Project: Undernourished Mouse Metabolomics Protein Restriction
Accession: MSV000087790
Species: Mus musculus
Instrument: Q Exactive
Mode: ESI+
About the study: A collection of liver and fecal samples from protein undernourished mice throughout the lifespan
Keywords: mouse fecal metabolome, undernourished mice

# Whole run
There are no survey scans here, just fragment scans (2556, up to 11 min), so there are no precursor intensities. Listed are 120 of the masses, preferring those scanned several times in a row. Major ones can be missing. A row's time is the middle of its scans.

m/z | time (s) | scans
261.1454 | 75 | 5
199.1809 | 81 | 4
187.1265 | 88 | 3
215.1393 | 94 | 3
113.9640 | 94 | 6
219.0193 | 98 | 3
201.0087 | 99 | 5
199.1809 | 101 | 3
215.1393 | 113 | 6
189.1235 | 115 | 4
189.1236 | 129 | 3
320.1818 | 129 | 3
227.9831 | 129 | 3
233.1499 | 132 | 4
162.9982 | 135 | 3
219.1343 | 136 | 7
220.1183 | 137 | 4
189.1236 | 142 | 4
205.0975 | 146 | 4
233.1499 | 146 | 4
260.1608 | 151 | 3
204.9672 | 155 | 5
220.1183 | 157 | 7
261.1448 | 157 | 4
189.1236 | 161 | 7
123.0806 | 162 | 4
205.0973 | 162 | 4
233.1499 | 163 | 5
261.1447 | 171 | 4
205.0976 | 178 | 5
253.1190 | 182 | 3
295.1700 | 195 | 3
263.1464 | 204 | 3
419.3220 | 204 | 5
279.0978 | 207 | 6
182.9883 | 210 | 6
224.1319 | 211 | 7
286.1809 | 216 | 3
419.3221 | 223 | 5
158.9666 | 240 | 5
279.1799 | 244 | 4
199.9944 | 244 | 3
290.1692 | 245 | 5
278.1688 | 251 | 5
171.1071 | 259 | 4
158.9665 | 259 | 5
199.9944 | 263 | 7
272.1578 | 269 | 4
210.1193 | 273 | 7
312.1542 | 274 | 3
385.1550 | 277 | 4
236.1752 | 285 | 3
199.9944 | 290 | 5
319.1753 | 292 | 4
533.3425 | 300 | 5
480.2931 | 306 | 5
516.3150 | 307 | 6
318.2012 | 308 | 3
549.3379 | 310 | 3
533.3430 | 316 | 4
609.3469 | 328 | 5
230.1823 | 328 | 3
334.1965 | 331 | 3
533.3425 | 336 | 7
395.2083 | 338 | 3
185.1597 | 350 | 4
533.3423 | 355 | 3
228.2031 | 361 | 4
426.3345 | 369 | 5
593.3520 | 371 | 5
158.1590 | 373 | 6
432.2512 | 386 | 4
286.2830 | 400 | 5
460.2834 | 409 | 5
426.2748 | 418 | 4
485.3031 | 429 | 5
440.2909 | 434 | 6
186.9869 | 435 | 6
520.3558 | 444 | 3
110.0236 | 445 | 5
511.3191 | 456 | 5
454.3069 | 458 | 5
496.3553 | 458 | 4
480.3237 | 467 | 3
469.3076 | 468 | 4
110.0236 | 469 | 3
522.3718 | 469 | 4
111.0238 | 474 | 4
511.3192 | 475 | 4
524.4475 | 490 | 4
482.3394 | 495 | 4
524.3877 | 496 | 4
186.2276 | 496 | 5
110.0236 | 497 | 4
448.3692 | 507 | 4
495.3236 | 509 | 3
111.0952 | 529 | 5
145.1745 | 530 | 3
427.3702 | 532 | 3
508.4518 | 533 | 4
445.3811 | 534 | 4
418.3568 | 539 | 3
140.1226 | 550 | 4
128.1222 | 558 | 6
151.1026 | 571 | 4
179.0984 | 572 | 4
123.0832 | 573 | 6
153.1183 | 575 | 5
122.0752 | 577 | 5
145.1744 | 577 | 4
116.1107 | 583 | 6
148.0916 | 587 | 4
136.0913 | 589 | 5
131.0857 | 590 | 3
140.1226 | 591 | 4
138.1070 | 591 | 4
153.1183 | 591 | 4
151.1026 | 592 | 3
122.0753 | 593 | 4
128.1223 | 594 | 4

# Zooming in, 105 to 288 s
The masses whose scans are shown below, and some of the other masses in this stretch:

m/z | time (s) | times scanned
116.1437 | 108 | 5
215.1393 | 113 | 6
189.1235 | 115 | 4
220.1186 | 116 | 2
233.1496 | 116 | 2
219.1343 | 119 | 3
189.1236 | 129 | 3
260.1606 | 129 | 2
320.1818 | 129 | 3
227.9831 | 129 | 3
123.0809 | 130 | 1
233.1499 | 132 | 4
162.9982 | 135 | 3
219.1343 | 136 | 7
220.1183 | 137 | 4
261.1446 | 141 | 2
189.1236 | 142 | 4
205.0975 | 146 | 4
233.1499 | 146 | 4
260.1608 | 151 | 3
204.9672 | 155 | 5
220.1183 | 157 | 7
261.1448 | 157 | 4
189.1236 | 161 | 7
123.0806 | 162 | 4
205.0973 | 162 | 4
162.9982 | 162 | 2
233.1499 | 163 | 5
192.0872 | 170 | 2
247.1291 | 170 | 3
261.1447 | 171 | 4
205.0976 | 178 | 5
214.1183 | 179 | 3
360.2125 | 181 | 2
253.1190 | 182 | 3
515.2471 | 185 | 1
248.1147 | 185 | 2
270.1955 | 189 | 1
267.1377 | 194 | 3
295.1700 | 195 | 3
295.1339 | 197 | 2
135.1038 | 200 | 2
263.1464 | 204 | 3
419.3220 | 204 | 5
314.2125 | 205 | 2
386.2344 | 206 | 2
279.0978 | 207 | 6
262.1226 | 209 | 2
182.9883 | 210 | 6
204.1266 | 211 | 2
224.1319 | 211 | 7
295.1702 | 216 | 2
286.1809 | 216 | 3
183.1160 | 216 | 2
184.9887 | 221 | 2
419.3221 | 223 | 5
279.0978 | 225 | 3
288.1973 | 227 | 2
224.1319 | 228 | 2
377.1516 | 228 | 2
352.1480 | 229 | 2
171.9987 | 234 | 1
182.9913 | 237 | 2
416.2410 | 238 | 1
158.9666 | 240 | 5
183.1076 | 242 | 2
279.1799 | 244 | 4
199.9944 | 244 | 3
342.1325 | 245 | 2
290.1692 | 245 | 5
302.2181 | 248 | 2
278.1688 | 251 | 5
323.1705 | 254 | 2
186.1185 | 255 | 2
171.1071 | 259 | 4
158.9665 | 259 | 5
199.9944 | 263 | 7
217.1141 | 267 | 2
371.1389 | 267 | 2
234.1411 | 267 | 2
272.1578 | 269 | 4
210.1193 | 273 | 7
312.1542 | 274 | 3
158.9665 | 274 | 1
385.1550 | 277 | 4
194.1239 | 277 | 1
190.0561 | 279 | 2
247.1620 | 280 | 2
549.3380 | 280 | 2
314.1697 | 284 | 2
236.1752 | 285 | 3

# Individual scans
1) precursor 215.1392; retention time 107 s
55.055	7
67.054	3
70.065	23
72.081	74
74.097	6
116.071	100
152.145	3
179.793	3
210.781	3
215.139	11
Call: Level 2: Valylproline | C10H18N2O3 | [M+H]+ | NC(C(=O)N1CCCC1C(=O)O)C(C)C.
Peak formulas, by exact mass: 215.139: precursor | 116.071: C5H10NO2+ | 72.081: C4H10N+ valine immonium | 70.065: C4H8N+ pyrrolinium (proline/pyrrolidine immonium) | 55.055: C4H7+

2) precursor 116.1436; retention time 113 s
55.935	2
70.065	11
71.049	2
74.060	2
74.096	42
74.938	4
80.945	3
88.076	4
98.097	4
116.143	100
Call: Ion C7H18N+, likely [M+H]+ of C7H17N; structure open.
Peak formulas, by exact mass: 116.143: precursor | 74.096: C4H12N+
Possible structures for C7H17N [M+H]+ (probability): N,N-diethylpropan-2-amine, CCN(CC)C(C)C: 0.09 | N-methyl-N-propan-2-ylpropan-2-amine, CC(C)N(C)C(C)C: 0.08 | CCCN(CC)CC: 0.06 | methanidyl(dipropyl)azanium, [CH2-][NH+](CCC)CCC: 0.04 | not listed: 0.73

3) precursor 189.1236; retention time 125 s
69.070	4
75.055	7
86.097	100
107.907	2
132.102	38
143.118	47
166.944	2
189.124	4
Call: Ion C8H17N2O3+, likely [M+H]+ of C8H16N2O3; structure open.
Peak formulas, by exact mass: 189.124: precursor | 143.118: C7H15N2O+ | 132.102: C6H14NO2+ | 86.097: C5H12N+ | 75.055: C2H7N2O+
Possible structures for C8H16N2O3 [M+H]+ (probability): Gly-Ile, CCC(C)C(NC(=O)CN)C(=O)O: 0.16 | Gly-Leu, CC(C)CC(NC(=O)CN)C(=O)O: 0.12 | not listed: 0.72

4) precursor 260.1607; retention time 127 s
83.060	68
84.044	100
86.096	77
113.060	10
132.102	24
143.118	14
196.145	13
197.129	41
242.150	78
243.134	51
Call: Ion C11H22N3O4+, likely [M+H]+ of C11H21N3O4; structure open.
Peak formulas, by exact mass: 243.134: C11H19N2O4+ | 242.150: C11H20N3O3+ | 197.129: C10H17N2O2+ | 196.145: C10H18N3O+ | 143.118: C7H15N2O+ | 132.102: C6H14NO2+ | 113.060: C6H9O2+ | 86.096: C5H12N+ | 84.044: C4H6NO+ | 83.060: C4H7N2+
Possible structures for C11H21N3O4 [M+H]+ (probability): Gln-Ile, CCC(C)C(NC(=O)C(N)CCC(N)=O)C(=O)O: 0.10 | Gln-Leu, CC(C)CC(NC(=O)C(N)CCC(N)=O)C(=O)O: 0.06 | not listed: 0.84

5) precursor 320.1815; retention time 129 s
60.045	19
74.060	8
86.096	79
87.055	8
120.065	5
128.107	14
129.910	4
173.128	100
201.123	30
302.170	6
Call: Ion C13H26N3O6+, likely [M+H]+ of C13H25N3O6; structure open.
Peak formulas, by exact mass: 302.170: C13H24N3O5+ | 201.123: C9H17N2O3+ | 173.128: C8H17N2O2+ | 128.107: C7H14NO+ | 120.065: C4H10NO3+ | 87.055: C3H7N2O+ | 86.096: C5H12N+ | 74.060: C3H8NO+ | 60.045: C2H6NO+
Possible structures for C13H25N3O6 [M+H]+ (probability): Ser-Ile-Thr, CCC(C)C(NC(=O)C(N)CO)C(=O)NC(C(=O)O)C(C)O: 0.43 | Ser-Leu-Thr, CC(C)CC(NC(=O)C(N)CO)C(=O)NC(C(=O)O)C(C)O: 0.07 | not listed: 0.50

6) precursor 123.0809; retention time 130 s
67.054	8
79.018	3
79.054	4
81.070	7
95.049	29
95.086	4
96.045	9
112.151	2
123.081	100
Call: Ion C8H11O+, likely [M+H]+ of C8H10O; structure open.
Peak formulas, by exact mass: 123.081: precursor | 95.086: C7H11+ | 95.049: C6H7O+ | 81.070: C6H9+ | 79.054: C6H7+ | 79.018: C5H3O+ | 67.054: C5H7+
Possible structures for C8H10O [M+H]+ (probability): 4-Ethylphenol, CCc1ccc(O)cc1: 0.33 | 2-Ethylphenol, CCc1ccccc1O: 0.05 | 3-Ethylphenol, CCc1cccc(O)c1: 0.05 | not listed: 0.57

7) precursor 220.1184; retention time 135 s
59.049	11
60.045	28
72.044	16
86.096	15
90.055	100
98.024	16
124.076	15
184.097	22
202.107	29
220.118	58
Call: Formula C9H17NO5, ion [M+H]+. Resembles pantothenic acid (OC(C(=O)NCCC(=O)O)C(C)(C)CO) but not peak for peak; possibly an isomer.
Peak formulas, by exact mass: 220.118: precursor | 202.107: C9H16NO4+ | 184.097: C9H14NO3+ | 124.076: C7H10NO+ | 98.024: C4H4NO2+ | 90.055: C3H8NO2+ | 86.096: C5H12N+ | 72.044: C3H6NO+ | 59.049: C3H7O+

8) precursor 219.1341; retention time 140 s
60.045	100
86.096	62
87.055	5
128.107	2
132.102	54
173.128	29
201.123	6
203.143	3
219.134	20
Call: Serylleucine, C9H18N2O4, [M+H]+, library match (level 2). SMILES CC(C)CC(NC(=O)C(N)CO)C(=O)O No standard was run, so an isomer is possible.
Peak formulas, by exact mass: 219.134: precursor | 201.123: C9H17N2O3+ | 173.128: C8H17N2O2+ | 132.102: C6H14NO2+ | 128.107: C7H14NO+ | 87.055: C3H7N2O+ | 86.096: C5H12N+ | 60.045: C2H6NO+

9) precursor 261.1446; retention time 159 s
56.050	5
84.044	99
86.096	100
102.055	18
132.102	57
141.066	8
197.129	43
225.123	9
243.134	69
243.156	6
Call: Ion C11H21N2O5+, likely [M+H]+ of C11H20N2O5; structure open. Class: Carboxylic acids and derivatives.
Peak formulas, by exact mass: 243.134: C11H19N2O4+ | 225.123: C11H17N2O3+ | 197.129: C10H17N2O2+ | 141.066: C6H9N2O2+ | 132.102: C6H14NO2+ | 102.055: C4H8NO2+ | 86.096: C5H12N+ | 84.044: C4H6NO+ | 56.050: C3H6N+
Possible structures for C11H20N2O5 [M+H]+ (probability): glutamylisoleucine, CCC(C)C(NC(=O)C(N)CCC(=O)O)C(=O)O: 0.43 | Glu-Leu, CC(C)CC(NC(=O)C(N)CCC(=O)O)C(=O)O: 0.03 | gamma-Glu-Ile, CCC(C)C(NC(=O)CCC(N)C(=O)O)C(=O)O: 0.03 | not listed: 0.51

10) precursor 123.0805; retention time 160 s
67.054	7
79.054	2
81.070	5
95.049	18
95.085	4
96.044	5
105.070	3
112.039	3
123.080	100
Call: Composition C8H11O+; not identified further.
Peak formulas, by exact mass: 123.080: precursor | 105.070: C8H9+ | 95.085: C7H11+ | 95.049: C6H7O+ | 81.070: C6H9+ | 79.054: C6H7+ | 67.054: C5H7+

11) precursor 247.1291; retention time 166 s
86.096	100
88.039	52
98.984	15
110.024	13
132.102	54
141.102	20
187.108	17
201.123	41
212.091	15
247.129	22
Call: [M+H]+ of C10H18N2O5. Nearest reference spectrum aspartylleucine, CC(C)CC(NC(=O)C(N)CC(=O)O)C(=O)O; the fit is partial, so an isomer is as likely.
Peak formulas, by exact mass: 247.129: precursor | 212.091: C10H14NO4+ | 201.123: C9H17N2O3+ | 187.108: C8H15N2O3+ | 141.102: C7H13N2O+ | 132.102: C6H14NO2+ | 110.024: C5H4NO2+ | 88.039: C3H6NO2+ | 86.096: C5H12N+

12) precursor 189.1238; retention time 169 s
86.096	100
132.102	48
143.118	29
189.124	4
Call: Ion C8H17N2O3+, likely [M+H]+ of C8H16N2O3; structure open. Class: Carboxylic acids and derivatives.
Peak formulas, by exact mass: 189.124: precursor | 143.118: C7H15N2O+ | 132.102: C6H14NO2+ | 86.096: C5H12N+
Possible structures for C8H16N2O3 [M+H]+ (probability): Gly-Ile, CCC(C)C(NC(=O)CN)C(=O)O: 0.16 | Gly-Leu, CC(C)CC(NC(=O)CN)C(=O)O: 0.12 | not listed: 0.72

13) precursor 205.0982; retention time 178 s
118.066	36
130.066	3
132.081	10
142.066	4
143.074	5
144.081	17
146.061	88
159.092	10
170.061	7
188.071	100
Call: Putatively Tryptophan (C11H12N2O2, [M+H]+): NC(Cc1c[nH]c2ccccc12)C(=O)O.
Peak formulas, by exact mass: 188.071: C11H10NO2+ | 170.061: C11H8NO+ | 159.092: C10H11N2+ tryptophan immonium | 146.061: C9H8NO+ | 144.081: C10H10N+ | 142.066: C10H8N+ | 132.081: C9H10N+ | 130.066: C9H8N+ indolylmethyl (quinolinium) | 118.066: C8H8N+

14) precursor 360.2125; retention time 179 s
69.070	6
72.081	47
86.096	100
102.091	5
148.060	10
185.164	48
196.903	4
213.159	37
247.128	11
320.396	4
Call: Ion C16H30N3O6+, likely [M+H]+ of C16H29N3O6; structure open.
Peak formulas, by exact mass: 247.128: C10H19N2O5+ | 213.159: C11H21N2O2+ | 185.164: C10H21N2O+ | 148.060: C5H10NO4+ | 102.091: C5H12NO+ | 86.096: C5H12N+ | 72.081: C4H10N+ | 69.070: C5H9+
Possible structures for C16H29N3O6 [M+H]+ (probability): Ile-Val-Glu, CCC(C)C(N)C(=O)NC(C(=O)NC(CCC(=O)O)C(=O)O)C(C)C: 0.48 | Leu-Val-Glu, CC(C)CC(N)C(=O)NC(C(=O)NC(CCC(=O)O)C(=O)O)C(C)C: 0.06 | Val-Ile-Glu, CCC(C)C(NC(=O)C(N)C(C)C)C(=O)NC(CCC(=O)O)C(=O)O: 0.04 | not listed: 0.42

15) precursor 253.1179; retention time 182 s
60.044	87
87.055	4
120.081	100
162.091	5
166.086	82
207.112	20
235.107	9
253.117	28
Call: Tentative: Ser-phe (C12H16N2O4, [M+H]+), NC(CO)C(=O)NC(Cc1ccccc1)C(=O)O, or a close isomer.
Peak formulas, by exact mass: 253.117: precursor | 235.107: C12H15N2O3+ | 166.086: C9H12NO2+ | 162.091: C10H12NO+ | 120.081: C8H10N+ | 87.055: C3H7N2O+ | 60.044: C2H6NO+

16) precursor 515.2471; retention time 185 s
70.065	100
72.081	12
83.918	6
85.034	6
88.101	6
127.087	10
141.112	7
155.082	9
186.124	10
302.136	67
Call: Ion C21H35N6O9+, likely [M+H]+ of C21H34N6O9; structure open.
Peak formulas, by exact mass: 302.136: C12H20N3O6+ | 186.124: C8H16N3O2+ | 155.082: C7H11N2O2+ | 127.087: C6H11N2O+ | 72.081: C4H10N+ | 70.065: C4H8N+
Possible structures for C21H34N6O9 [M+H]+ (probability): CC(C)C(NC(=O)C(N)CC(N)=O)C(=O)N1CCCC1C(=O)NCC(=O)NC(CCC(=O)O)C(=O)O (in silico): 0.21 | not listed: 0.79

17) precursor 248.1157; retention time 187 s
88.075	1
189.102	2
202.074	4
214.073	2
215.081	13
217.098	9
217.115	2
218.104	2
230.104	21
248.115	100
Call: Ion C11H14N5O2+, likely [M+H]+ of C11H13N5O2; structure open.
Peak formulas, by exact mass: 248.115: precursor | 230.104: C11H12N5O+ | 218.104: C10H12N5O+ | 217.098: C10H11N5O+• | 215.081: C10H9N5O+• | 214.073: C10H8N5O+ | 202.074: C9H8N5O+ | 88.075: C4H10NO+
Possible structures for C11H13N5O2 [M+H]+ (probability): CC(CO)c1cn2c3nc[nH]c3c(=O)n(C)c2n1 (in silico): 0.17 | not listed: 0.83

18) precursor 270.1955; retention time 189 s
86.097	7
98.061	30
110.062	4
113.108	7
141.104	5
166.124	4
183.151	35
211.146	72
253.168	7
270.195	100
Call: Ion C12H24N5O2+, likely [M+H]+ of C12H23N5O2; structure open.
Peak formulas, by exact mass: 270.195: precursor | 253.168: C12H21N4O2+ | 211.146: C11H19N2O2+ | 166.124: C10H16NO+ | 141.104: C7H13N2O+ | 113.108: C6H13N2+ | 110.062: C6H8NO+ | 98.061: C5H8NO+ | 86.097: C5H12N+
Possible structures for C12H23N5O2 [M+H]+ (probability): cyclo(L-Leu-Arg), CC(C)CC1NC(=O)C(CCCNC(=N)N)NC1=O: 0.44 | CCC(C)C1NC(=O)C(CCCNC(=N)N)NC1=O (in silico): 0.07 | not listed: 0.49

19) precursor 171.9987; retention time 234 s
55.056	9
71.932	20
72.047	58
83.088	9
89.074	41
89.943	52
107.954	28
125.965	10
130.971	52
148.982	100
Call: Likely inorganic or metal-containing ion.

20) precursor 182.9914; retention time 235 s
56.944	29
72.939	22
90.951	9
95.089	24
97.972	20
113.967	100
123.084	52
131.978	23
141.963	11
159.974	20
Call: Likely inorganic or metal-containing ion.

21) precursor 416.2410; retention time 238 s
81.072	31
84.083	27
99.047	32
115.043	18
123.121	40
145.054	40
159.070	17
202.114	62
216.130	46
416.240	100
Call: Ion formula probably C19H34N3O7+. Another ion of the same compound would help confirm this. Some main peaks are unassigned, so the spectrum may be mixed.

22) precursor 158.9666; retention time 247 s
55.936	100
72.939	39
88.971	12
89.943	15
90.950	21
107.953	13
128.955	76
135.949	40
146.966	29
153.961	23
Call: Likely salt cluster ion.

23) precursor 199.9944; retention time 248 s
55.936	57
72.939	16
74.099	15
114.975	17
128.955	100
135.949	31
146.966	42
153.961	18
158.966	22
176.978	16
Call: Likely inorganic or metal-containing ion.

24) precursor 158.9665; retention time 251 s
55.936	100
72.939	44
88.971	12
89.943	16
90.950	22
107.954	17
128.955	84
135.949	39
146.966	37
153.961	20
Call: Likely salt cluster ion.

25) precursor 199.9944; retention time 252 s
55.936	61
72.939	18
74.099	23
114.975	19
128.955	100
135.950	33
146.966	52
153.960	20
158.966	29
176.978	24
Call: Likely inorganic or metal-containing ion.

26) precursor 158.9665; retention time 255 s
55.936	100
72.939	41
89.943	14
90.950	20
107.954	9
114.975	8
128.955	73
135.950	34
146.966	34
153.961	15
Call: Likely salt cluster ion.

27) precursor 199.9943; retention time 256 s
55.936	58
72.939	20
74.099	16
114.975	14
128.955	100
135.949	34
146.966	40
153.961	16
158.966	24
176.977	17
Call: Likely inorganic or metal-containing ion.

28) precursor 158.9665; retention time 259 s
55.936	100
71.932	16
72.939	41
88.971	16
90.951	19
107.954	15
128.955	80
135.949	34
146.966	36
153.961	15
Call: Likely salt cluster ion.

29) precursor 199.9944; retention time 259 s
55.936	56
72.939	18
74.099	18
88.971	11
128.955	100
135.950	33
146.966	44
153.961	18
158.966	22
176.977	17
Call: Likely inorganic or metal-containing ion.

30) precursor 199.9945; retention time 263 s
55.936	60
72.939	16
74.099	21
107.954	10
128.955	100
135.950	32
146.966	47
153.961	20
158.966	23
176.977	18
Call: Likely inorganic or metal-containing ion.

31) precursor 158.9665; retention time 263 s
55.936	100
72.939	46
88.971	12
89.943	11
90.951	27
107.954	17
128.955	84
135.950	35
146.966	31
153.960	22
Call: Likely salt cluster ion.

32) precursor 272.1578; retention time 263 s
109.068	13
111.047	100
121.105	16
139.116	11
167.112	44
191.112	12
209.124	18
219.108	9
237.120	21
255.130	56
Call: Precursor loses NH3 to 255.130, H2O + NH3 to 237.120.

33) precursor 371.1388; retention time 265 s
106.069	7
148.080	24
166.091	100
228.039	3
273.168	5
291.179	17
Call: Ion formula probably C18H24KN2O4+. Another ion of the same compound would help confirm this. Some main peaks are unassigned, so the spectrum may be mixed.

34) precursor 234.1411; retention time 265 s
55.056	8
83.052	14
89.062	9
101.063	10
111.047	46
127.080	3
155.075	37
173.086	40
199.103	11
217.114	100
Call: Precursor loses NH3 to 217.114, H2O + NH3 to 199.103.

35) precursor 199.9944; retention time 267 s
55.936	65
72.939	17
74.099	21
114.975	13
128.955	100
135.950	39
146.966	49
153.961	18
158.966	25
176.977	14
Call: Likely inorganic or metal-containing ion.

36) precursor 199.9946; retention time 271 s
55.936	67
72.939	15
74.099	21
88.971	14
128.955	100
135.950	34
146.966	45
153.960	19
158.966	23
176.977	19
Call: Likely inorganic or metal-containing ion.

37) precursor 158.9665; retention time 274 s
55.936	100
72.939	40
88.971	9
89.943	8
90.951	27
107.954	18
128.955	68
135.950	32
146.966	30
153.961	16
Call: Likely salt cluster ion.

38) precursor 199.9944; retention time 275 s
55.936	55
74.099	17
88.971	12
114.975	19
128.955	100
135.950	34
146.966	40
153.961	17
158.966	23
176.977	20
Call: Likely inorganic or metal-containing ion.

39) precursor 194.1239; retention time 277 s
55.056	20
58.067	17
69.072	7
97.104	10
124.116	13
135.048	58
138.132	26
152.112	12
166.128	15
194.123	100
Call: Precursor loses CO to 166.128, C2H2O to 152.112.

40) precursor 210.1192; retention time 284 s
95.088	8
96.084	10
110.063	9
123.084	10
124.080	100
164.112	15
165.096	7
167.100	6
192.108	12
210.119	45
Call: Precursor loses H2O to 192.108, CH2O2 to 164.112.

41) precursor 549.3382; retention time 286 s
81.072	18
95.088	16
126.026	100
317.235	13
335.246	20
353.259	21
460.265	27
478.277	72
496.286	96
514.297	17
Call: Ranked ion formulas (unconfirmed): C30H49N2O5S+ 0.10.

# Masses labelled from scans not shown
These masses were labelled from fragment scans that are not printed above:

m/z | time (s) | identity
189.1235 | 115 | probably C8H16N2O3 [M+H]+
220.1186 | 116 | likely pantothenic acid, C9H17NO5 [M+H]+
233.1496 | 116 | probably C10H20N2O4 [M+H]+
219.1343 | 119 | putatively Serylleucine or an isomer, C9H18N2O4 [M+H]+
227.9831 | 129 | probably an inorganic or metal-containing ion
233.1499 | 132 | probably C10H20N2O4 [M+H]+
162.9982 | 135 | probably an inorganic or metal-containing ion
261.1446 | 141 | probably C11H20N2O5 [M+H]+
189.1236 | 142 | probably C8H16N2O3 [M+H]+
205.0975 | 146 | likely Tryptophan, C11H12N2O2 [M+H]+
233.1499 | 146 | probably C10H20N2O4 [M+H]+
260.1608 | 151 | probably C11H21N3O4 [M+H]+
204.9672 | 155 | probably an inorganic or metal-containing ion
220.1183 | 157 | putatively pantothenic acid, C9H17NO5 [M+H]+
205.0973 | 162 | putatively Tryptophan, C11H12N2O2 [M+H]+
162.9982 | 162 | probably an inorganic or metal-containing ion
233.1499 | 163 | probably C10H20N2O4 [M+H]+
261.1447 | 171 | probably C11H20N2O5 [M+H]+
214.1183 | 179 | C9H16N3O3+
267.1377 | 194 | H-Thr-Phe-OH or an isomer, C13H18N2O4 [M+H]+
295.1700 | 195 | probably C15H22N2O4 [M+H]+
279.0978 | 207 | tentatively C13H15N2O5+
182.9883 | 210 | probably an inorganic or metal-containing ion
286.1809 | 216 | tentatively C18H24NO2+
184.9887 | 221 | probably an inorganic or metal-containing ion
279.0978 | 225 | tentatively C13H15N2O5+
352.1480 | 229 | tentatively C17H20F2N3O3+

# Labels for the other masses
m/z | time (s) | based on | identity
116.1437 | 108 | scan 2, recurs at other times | probably C7H17N [M+H]+ (perhaps background, or a peak's tail)
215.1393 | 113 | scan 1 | putatively Valylproline, C10H18N2O3 [M+H]+
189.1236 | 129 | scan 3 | probably C8H16N2O3 [M+H]+
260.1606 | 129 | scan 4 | probably C11H21N3O4 [M+H]+
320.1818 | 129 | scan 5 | probably C13H25N3O6 [M+H]+
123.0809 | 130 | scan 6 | probably C8H10O [M+H]+
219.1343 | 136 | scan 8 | putatively Serylleucine or an isomer, C9H18N2O4 [M+H]+
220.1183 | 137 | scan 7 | tentatively pantothenic acid or an isomer, C9H17NO5 [M+H]+
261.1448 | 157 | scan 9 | probably C11H20N2O5 [M+H]+
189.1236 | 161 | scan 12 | probably C8H16N2O3 [M+H]+
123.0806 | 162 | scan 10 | C8H11O+
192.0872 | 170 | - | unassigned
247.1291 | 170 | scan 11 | tentatively aspartylleucine or an isomer, C10H18N2O5 [M+H]+
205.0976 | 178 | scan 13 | putatively Tryptophan, C11H12N2O2 [M+H]+
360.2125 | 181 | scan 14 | probably C16H29N3O6 [M+H]+
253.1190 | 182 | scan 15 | tentatively Ser-phe or an isomer, C12H16N2O4 [M+H]+
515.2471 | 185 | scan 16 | probably C21H34N6O9 [M+H]+
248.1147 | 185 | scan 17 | probably C11H13N5O2 [M+H]+
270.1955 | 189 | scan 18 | probably C12H23N5O2 [M+H]+
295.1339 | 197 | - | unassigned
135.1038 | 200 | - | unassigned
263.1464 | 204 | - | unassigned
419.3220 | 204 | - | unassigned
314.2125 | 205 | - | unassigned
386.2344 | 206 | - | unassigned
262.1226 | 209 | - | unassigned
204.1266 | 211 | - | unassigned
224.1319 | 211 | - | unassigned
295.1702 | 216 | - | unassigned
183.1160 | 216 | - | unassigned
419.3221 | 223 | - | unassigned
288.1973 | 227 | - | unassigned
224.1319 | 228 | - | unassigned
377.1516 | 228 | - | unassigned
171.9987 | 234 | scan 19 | probably an inorganic or metal-containing ion
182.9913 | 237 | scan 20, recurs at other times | probably an inorganic or metal-containing ion (perhaps background, or a peak's tail)
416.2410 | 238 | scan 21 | tentatively C19H34N3O7+ (the spectrum may be mixed)
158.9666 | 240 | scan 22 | probably a salt cluster ion
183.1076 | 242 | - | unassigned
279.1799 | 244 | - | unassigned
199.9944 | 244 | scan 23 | probably an inorganic or metal-containing ion
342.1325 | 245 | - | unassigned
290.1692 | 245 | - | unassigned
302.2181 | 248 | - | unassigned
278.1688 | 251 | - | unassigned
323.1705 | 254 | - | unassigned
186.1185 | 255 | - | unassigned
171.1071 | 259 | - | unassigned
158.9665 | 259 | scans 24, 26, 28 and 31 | probably a salt cluster ion
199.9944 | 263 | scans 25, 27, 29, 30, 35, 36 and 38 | probably an inorganic or metal-containing ion
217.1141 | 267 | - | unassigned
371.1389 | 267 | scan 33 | tentatively C18H24KN2O4+ (the spectrum may be mixed)
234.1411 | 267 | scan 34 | unassigned
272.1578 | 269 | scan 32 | unassigned
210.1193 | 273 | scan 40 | unassigned
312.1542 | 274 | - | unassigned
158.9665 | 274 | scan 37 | probably a salt cluster ion
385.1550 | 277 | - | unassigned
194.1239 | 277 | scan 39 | unassigned
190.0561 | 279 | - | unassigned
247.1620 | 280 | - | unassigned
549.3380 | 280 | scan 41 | unassigned
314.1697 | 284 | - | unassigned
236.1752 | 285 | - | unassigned